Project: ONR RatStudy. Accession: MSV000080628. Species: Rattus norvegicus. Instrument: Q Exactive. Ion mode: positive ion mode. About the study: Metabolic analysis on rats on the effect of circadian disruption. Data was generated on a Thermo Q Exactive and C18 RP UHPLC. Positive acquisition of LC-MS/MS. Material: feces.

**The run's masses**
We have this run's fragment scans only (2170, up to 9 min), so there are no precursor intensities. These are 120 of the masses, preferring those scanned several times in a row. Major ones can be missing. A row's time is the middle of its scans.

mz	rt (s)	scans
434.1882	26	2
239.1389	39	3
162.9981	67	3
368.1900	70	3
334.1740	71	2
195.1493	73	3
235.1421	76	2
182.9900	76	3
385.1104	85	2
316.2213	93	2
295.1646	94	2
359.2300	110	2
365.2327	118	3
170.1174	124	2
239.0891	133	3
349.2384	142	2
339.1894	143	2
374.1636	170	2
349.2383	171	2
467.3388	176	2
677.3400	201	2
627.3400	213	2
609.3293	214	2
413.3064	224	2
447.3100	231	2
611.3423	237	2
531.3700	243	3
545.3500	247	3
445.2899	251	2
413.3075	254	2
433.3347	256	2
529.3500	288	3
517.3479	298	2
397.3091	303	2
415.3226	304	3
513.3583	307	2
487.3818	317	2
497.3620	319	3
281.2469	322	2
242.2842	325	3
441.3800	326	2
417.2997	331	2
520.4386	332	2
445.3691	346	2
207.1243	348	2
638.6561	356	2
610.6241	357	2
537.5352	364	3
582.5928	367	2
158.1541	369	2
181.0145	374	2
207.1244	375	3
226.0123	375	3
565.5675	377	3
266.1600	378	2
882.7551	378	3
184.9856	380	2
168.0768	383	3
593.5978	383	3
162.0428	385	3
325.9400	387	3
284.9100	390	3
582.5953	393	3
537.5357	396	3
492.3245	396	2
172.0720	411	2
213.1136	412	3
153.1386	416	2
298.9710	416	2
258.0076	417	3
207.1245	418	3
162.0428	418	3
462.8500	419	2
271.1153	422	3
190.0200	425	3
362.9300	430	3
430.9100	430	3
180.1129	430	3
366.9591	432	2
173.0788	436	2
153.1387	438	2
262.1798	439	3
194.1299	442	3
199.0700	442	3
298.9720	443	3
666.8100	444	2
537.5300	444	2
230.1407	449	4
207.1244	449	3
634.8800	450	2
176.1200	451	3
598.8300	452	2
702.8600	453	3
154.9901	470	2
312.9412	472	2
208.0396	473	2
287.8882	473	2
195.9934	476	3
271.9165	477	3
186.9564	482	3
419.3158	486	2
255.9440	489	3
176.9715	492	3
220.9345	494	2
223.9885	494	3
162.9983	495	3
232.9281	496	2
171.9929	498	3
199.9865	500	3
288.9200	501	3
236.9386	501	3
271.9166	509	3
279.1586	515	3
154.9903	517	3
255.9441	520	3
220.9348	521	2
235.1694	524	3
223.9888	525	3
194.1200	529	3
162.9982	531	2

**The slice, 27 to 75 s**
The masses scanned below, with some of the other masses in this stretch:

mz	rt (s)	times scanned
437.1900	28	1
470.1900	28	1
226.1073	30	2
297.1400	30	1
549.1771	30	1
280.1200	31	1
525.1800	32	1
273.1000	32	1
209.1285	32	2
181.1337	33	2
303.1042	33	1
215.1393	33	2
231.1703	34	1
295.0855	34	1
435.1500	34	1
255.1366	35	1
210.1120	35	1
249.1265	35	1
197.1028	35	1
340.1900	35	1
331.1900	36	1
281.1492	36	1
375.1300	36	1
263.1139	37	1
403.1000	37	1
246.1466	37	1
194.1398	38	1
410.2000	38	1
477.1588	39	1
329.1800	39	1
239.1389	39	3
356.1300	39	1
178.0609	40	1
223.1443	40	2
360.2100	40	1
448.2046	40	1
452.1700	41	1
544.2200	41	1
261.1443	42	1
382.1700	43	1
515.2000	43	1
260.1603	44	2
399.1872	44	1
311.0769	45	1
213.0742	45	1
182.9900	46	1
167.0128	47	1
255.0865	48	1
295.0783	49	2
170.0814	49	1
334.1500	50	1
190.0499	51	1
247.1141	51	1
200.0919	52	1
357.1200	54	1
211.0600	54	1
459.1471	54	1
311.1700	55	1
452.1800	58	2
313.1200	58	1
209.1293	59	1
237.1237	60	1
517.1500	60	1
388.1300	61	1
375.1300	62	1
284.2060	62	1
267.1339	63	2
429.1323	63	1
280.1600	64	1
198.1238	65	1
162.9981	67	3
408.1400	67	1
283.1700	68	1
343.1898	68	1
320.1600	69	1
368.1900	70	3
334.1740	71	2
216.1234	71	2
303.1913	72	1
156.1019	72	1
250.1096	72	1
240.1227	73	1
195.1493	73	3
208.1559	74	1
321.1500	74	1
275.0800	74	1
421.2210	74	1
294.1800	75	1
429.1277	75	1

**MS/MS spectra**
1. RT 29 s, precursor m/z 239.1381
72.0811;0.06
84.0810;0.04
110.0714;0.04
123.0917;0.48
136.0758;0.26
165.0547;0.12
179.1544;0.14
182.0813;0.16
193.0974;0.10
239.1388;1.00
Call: Precursor loses C2H6O to 193.0974. Tentatively NCCCNC(Cc1ccc(O)cc1)C(=O)O or a related isomer (C12H18N2O3, [M+H]+).
Candidates for C12H18N2O3 [M+H]+, with the chance of each: NCCCNC(Cc1ccc(O)cc1)C(=O)O 0.38; other 0.62

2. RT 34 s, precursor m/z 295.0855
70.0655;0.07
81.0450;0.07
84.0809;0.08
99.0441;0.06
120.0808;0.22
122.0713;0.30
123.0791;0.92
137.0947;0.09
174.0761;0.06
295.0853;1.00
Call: Assigned ions: 122.0713 C6H8N3+, 120.0808 C8H10N+, 84.0809 C5H10N+. Best ion formula, uncertain: C12H15N4O3S+.
Candidates for C12H14N4O3S [M+H]+, with the chance of each: Cc1ncc(Cn2c(C)c(CC(=O)O)sc2=O)c(N)n1 (in silico) 0.13; other 0.87

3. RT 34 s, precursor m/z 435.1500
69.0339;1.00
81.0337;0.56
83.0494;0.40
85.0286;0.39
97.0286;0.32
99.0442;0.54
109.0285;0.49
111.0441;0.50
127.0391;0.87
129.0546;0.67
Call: Precursor loses C12H20O10 to 111.0441. Low-mass fragments fit 85.0286 C4H5O2+, 69.0339 C4H5O+.

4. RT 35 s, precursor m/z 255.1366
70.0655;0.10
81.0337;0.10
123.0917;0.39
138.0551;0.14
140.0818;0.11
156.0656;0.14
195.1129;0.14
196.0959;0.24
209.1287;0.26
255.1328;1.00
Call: Low-mass fragments fit 123.0917 C7H11N2+, 70.0655 C4H8N+. Possible markers: 70.0655 (proline immonium).

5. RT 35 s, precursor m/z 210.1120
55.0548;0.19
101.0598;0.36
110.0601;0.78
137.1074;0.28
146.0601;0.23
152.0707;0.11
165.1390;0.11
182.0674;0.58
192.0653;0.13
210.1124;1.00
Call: C11H16NO3+; most likely C11H15NO3 as [M+H]+. No structure assigned.

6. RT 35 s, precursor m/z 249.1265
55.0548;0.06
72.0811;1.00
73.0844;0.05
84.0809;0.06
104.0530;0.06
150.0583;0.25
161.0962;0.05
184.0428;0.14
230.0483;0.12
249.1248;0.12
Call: Assigned product ions: 150.0583 C5H12NO2S+, 84.0809 C5H10N+, 72.0811 C4H10N+. C10H21N2O3S+; most likely C10H20N2O3S as [M+H]+. No structure assigned. Likely class: Carboxylic acids and derivatives.
Candidates for C10H20N2O3S [M+H]+, with the chance of each: CSCCC(NC(=O)C(N)C(C)C)C(=O)O 0.27; other 0.73

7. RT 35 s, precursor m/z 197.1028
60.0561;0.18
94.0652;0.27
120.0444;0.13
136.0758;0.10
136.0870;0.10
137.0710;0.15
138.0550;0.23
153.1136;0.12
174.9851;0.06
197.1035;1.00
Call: Precursor loses CO2 to 153.1136. Best ion formula, uncertain: C8H13N4O2+.

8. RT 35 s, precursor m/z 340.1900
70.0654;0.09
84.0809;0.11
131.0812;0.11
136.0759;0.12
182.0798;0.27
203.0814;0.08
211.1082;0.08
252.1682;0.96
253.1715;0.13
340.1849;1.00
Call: Low-mass fragments fit 131.0812 C5H11N2O2+, 84.0809 C5H10N+, 70.0654 C4H8N+.

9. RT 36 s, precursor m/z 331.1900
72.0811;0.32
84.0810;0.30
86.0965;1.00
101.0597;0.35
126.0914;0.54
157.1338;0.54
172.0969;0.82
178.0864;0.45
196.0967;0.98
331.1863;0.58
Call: Low-mass fragments fit 86.0965 C5H12N+, 84.0810 C5H10N+, 72.0811 C4H10N+. Possible markers: 86.0965 (leucine or isoleucine immonium), 84.0810 (lysine or pipecolate immonium).

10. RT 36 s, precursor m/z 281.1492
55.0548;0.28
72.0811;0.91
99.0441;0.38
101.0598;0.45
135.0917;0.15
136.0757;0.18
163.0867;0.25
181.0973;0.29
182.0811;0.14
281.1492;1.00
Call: Precursor loses C6H10O4 to 135.0917. C14H21N2O4+; most likely C14H20N2O4 as [M+H]+. No structure assigned. A better scan would help confirm this.
Candidates for C14H20N2O4 [M+H]+, with the chance of each: Val-Tyr, CC(C)C(N)C(=O)NC(Cc1ccc(O)cc1)C(=O)O 0.11; CCCC(N)C(=O)NC(Cc1ccc(O)cc1)C(=O)O 0.04; other 0.85

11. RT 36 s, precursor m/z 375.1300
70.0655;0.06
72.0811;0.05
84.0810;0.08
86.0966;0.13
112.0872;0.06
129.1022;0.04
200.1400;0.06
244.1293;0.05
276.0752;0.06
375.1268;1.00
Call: Low-mass fragments fit 86.0966 C5H12N+, 84.0810 C5H10N+, 72.0811 C4H10N+, 70.0655 C4H8N+. Possible markers: 86.0966 (leucine or isoleucine immonium), 84.0810 (lysine or pipecolate immonium), 70.0655 (proline immonium). Formula candidates: C17H19N4O6+, score 0.54. Top candidate: [M+H]+ of C17H18N4O6.

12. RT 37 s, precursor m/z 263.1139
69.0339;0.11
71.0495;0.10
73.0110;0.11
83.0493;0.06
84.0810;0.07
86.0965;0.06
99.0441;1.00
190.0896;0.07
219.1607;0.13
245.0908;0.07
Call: Low-mass fragments fit 86.0965 C5H12N+, 84.0810 C5H10N+, 71.0495 C4H7O+, 69.0339 C4H5O+. Formula candidates: C12H15N4O3+, score 0.65. Top candidate: [M+H]+ of C12H14N4O3.

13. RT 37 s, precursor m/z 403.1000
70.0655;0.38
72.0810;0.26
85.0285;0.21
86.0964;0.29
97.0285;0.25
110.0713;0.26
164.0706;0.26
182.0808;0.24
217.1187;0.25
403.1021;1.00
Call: Low-mass fragments fit 86.0964 C5H12N+, 85.0285 C4H5O2+, 72.0810 C4H10N+, 70.0655 C4H8N+. Possible markers: 86.0964 (leucine or isoleucine immonium), 70.0655 (proline immonium). Formula candidates: C16H23N2O6S2+, score 0.13.

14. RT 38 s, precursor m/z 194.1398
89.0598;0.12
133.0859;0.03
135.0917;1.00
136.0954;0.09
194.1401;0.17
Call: C9H16N5+; most likely C9H15N5 as [M+H]+. No structure assigned.

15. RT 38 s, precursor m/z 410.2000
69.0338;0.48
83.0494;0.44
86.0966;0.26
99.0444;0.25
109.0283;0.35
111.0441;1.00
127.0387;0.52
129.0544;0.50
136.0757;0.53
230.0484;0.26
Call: Low-mass fragments fit 99.0444 C5H7O2+, 86.0966 C5H12N+, 83.0494 C5H7O+, 69.0338 C4H5O+. Possible markers: 86.0966 (leucine or isoleucine immonium).

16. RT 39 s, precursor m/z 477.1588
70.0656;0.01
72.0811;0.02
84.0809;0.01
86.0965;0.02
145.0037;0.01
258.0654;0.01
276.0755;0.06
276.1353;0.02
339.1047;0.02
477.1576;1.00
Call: Low-mass fragments fit 86.0965 C5H12N+, 84.0809 C5H10N+, 72.0811 C4H10N+, 70.0656 C4H8N+. Possible markers: 86.0965 (leucine or isoleucine immonium), 84.0809 (lysine or pipecolate immonium), 70.0656 (proline immonium).

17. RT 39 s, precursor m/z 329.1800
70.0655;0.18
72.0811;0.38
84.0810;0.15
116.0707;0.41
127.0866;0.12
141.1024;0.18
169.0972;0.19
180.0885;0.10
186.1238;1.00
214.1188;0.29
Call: Tentatively Asn-Val-Pro, CC(C)C(NC(=O)C(N)CC(N)=O)C(=O)N1CCCC1C(=O)O or a related isomer (C14H24N4O5, [M+H]+). Likely class: Carboxylic acids and derivatives.

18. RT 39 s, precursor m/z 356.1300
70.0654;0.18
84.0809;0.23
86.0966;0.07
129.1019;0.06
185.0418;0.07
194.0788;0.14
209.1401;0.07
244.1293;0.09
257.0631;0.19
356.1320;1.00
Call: Precursor loses C6H10O5 to 194.0788. Low-mass fragments fit 86.0966 C5H12N+, 84.0809 C5H10N+, 70.0654 C4H8N+. Possible markers: 86.0966 (leucine or isoleucine immonium), 84.0809 (lysine or pipecolate immonium), 70.0654 (proline immonium).

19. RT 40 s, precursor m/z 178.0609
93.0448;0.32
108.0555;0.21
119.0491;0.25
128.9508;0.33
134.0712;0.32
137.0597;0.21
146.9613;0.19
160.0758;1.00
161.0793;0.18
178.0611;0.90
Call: Precursor loses CO2 to 134.0712. Fragments: 134.0712 C7H8N3+, 108.0555 C5H6N3+, 93.0448 C5H5N2+. C8H8N3O2+; most likely C8H7N3O2 as [M+H]+. No structure assigned.

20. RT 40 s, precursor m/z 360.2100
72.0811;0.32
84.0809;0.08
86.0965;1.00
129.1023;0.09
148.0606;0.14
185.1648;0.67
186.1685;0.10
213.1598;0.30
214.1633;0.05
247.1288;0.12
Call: Low-mass fragments fit 86.0965 C5H12N+, 84.0809 C5H10N+, 72.0811 C4H10N+.

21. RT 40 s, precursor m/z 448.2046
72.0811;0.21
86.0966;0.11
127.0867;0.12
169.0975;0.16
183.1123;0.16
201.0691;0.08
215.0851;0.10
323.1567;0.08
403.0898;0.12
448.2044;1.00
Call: Low-mass fragments fit 86.0966 C5H12N+, 72.0811 C4H10N+. Possible markers: 86.0966 (leucine or isoleucine immonium). Formula candidates: C26H30N3O2S+, score 0.26; C23H28F2N3O4+, score 0.16.

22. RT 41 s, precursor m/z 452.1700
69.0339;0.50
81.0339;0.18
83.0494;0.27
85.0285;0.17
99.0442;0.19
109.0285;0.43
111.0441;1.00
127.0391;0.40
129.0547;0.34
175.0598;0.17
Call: Low-mass fragments fit 85.0285 C4H5O2+, 81.0339 C5H5O+, 69.0339 C4H5O+. Formula candidates: C25H26NO7+, score 0.51. Top candidate: [M+H]+ of C25H25NO7.

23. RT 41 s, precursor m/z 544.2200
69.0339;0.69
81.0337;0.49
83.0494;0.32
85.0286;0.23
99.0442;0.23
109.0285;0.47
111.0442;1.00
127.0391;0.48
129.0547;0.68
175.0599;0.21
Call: Low-mass fragments fit 85.0286 C4H5O2+, 69.0339 C4H5O+. Formula candidates: C28H34NO10+, score 0.13.

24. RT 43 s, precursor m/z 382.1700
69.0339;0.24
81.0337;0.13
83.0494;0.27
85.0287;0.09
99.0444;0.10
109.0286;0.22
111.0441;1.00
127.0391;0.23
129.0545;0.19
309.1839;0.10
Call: C15H28NO10+; most likely C15H24O10 as [M+NH4]+. No structure assigned.

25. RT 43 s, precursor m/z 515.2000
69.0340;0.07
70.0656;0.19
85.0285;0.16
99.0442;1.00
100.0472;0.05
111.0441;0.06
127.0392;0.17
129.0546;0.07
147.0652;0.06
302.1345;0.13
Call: Low-mass fragments fit 85.0285 C4H5O2+, 70.0656 C4H8N+, 69.0340 C4H5O+. Possible markers: 70.0656 (proline immonium).

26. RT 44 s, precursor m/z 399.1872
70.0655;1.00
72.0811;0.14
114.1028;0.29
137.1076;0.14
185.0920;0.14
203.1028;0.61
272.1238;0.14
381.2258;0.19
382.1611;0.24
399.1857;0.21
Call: Precursor loses NH3 to 382.1611. Best ion formula, uncertain: C17H27N4O7+.

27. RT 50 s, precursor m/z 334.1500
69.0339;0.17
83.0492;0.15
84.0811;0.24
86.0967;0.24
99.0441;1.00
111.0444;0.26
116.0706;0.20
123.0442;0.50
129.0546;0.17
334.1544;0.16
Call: Best ion formula, uncertain: C14H24NO8+.

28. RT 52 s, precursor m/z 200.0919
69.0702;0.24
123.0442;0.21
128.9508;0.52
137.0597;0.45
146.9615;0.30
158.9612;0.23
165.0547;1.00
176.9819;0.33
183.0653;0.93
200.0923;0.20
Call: Peaks explained: 183.0653 C9H11O4+, 165.0547 C9H9O3+. The ion is C9H14NO4+.

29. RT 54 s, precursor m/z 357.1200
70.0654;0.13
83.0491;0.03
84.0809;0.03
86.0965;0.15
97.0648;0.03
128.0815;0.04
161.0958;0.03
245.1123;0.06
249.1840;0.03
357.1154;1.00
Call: Low-mass fragments fit 128.0815 C5H10N3O+, 86.0965 C5H12N+, 84.0809 C5H10N+, 70.0654 C4H8N+. Possible markers: 86.0965 (leucine or isoleucine immonium), 84.0809 (lysine or pipecolate immonium), 70.0654 (proline immonium).

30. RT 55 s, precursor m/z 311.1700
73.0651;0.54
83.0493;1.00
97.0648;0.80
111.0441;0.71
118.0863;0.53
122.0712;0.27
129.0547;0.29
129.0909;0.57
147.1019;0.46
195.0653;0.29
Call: Low-mass fragments fit 118.0863 C5H12NO2+, 73.0651 C4H9O+.

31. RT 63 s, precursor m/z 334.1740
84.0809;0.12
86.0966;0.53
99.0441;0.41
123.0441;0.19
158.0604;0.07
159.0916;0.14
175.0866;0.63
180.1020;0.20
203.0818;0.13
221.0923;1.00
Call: Assigned product ions: 221.0923 C11H13N2O3+, 175.0866 C10H11N2O+, 86.0966 C5H12N+. C17H24N3O4+; most likely C17H23N3O4 as [M+H]+. No structure assigned.
Candidates for C17H23N3O4 [M+H]+, with the chance of each: CC(C)CC(N)C(=O)NC(CC1C(=O)Nc2ccccc21)C(=O)O (in silico) 0.11; other 0.89

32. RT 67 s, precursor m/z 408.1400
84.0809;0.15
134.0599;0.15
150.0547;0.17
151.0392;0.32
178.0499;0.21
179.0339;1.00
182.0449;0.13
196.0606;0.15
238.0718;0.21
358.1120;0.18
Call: Low-mass fragments fit 84.0809 C5H10N+. Possible markers: 84.0809 (lysine or pipecolate immonium). Formula candidates: C18H22N3O8+, score 0.52. Top candidate: [M+H]+ of C18H21N3O8.

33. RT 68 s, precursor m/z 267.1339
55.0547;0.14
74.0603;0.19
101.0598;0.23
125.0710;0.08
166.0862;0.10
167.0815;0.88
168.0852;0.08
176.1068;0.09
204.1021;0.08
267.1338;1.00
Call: C13H19N2O4+; most likely C13H18N2O4 as [M+H]+. No structure assigned. Likely class: Carboxylic acids and derivatives.

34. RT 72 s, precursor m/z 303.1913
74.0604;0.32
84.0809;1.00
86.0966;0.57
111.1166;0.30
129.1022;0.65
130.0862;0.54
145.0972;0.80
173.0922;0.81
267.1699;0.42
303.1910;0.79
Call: Assigned product ions: 173.0922 C7H13N2O3+, 145.0972 C6H13N2O2+, 130.0862 C6H12NO2+, 129.1022 C6H13N2O+, 86.0966 C5H12N+, 84.0809 C5H10N+. C14H27N2O5+; most likely C14H26N2O5 as [M+H]+. No structure assigned.

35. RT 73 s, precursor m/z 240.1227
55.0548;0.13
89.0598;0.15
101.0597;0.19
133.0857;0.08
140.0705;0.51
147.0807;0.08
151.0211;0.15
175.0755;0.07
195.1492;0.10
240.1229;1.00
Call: The ion is C12H18NO4+.

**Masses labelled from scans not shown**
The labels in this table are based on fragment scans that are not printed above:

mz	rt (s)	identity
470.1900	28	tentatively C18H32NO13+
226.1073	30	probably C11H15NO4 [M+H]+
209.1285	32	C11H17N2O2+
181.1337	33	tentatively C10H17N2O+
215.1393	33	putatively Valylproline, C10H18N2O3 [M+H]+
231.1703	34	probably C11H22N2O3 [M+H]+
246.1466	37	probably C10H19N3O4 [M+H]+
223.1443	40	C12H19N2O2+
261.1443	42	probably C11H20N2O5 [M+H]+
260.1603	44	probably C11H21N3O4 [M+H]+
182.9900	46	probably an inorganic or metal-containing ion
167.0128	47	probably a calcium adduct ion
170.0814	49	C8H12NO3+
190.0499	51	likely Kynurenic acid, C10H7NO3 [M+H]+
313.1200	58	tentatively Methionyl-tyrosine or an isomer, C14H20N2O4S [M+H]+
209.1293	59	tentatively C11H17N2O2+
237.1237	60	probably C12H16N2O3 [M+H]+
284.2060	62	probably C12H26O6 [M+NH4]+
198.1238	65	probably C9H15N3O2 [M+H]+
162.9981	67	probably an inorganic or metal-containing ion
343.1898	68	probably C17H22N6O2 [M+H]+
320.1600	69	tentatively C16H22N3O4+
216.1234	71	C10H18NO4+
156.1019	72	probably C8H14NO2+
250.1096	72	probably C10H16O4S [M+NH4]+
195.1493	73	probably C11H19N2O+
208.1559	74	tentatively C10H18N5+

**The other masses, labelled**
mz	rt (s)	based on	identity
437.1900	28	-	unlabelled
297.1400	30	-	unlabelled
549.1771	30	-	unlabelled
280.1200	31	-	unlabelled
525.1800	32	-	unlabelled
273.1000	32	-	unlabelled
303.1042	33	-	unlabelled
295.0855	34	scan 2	tentatively C12H15N4O3S+
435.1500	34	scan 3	unlabelled
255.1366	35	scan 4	unlabelled
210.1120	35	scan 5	probably C11H15NO3 [M+H]+
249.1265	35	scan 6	probably C10H20N2O3S [M+H]+
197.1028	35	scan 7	tentatively C8H13N4O2+
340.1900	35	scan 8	unlabelled
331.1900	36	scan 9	unlabelled
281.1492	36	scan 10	probably C14H20N2O4 [M+H]+
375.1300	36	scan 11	unlabelled
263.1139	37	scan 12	unlabelled
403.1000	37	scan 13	unlabelled
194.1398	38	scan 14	probably C9H15N5 [M+H]+
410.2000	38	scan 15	unlabelled
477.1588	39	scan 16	unlabelled
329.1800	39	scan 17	tentatively Asn-Val-Pro or an isomer, C14H24N4O5 [M+H]+
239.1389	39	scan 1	tentatively NCCCNC(Cc1ccc(O)cc1)C(=O)O or an isomer, C12H18N2O3 [M+H]+
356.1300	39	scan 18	unlabelled
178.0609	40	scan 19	probably C8H7N3O2 [M+H]+
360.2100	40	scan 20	unlabelled
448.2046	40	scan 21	unlabelled
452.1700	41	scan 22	unlabelled
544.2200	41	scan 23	unlabelled
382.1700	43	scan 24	probably C15H24O10 [M+NH4]+
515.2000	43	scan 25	unlabelled
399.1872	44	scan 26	tentatively C17H27N4O7+
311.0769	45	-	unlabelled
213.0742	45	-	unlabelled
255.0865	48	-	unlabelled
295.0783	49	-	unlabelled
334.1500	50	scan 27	tentatively C14H24NO8+
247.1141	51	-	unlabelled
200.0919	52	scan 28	C9H14NO4+
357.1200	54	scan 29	unlabelled
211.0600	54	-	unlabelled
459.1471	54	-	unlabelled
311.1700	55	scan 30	unlabelled
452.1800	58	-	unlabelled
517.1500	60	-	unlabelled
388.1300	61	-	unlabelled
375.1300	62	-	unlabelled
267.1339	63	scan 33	probably C13H18N2O4 [M+H]+
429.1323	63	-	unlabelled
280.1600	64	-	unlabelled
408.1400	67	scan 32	unlabelled
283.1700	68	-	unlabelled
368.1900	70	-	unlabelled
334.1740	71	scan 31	probably C17H23N3O4 [M+H]+
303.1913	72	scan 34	probably C14H26N2O5 [M+H]+
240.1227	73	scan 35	C12H18NO4+
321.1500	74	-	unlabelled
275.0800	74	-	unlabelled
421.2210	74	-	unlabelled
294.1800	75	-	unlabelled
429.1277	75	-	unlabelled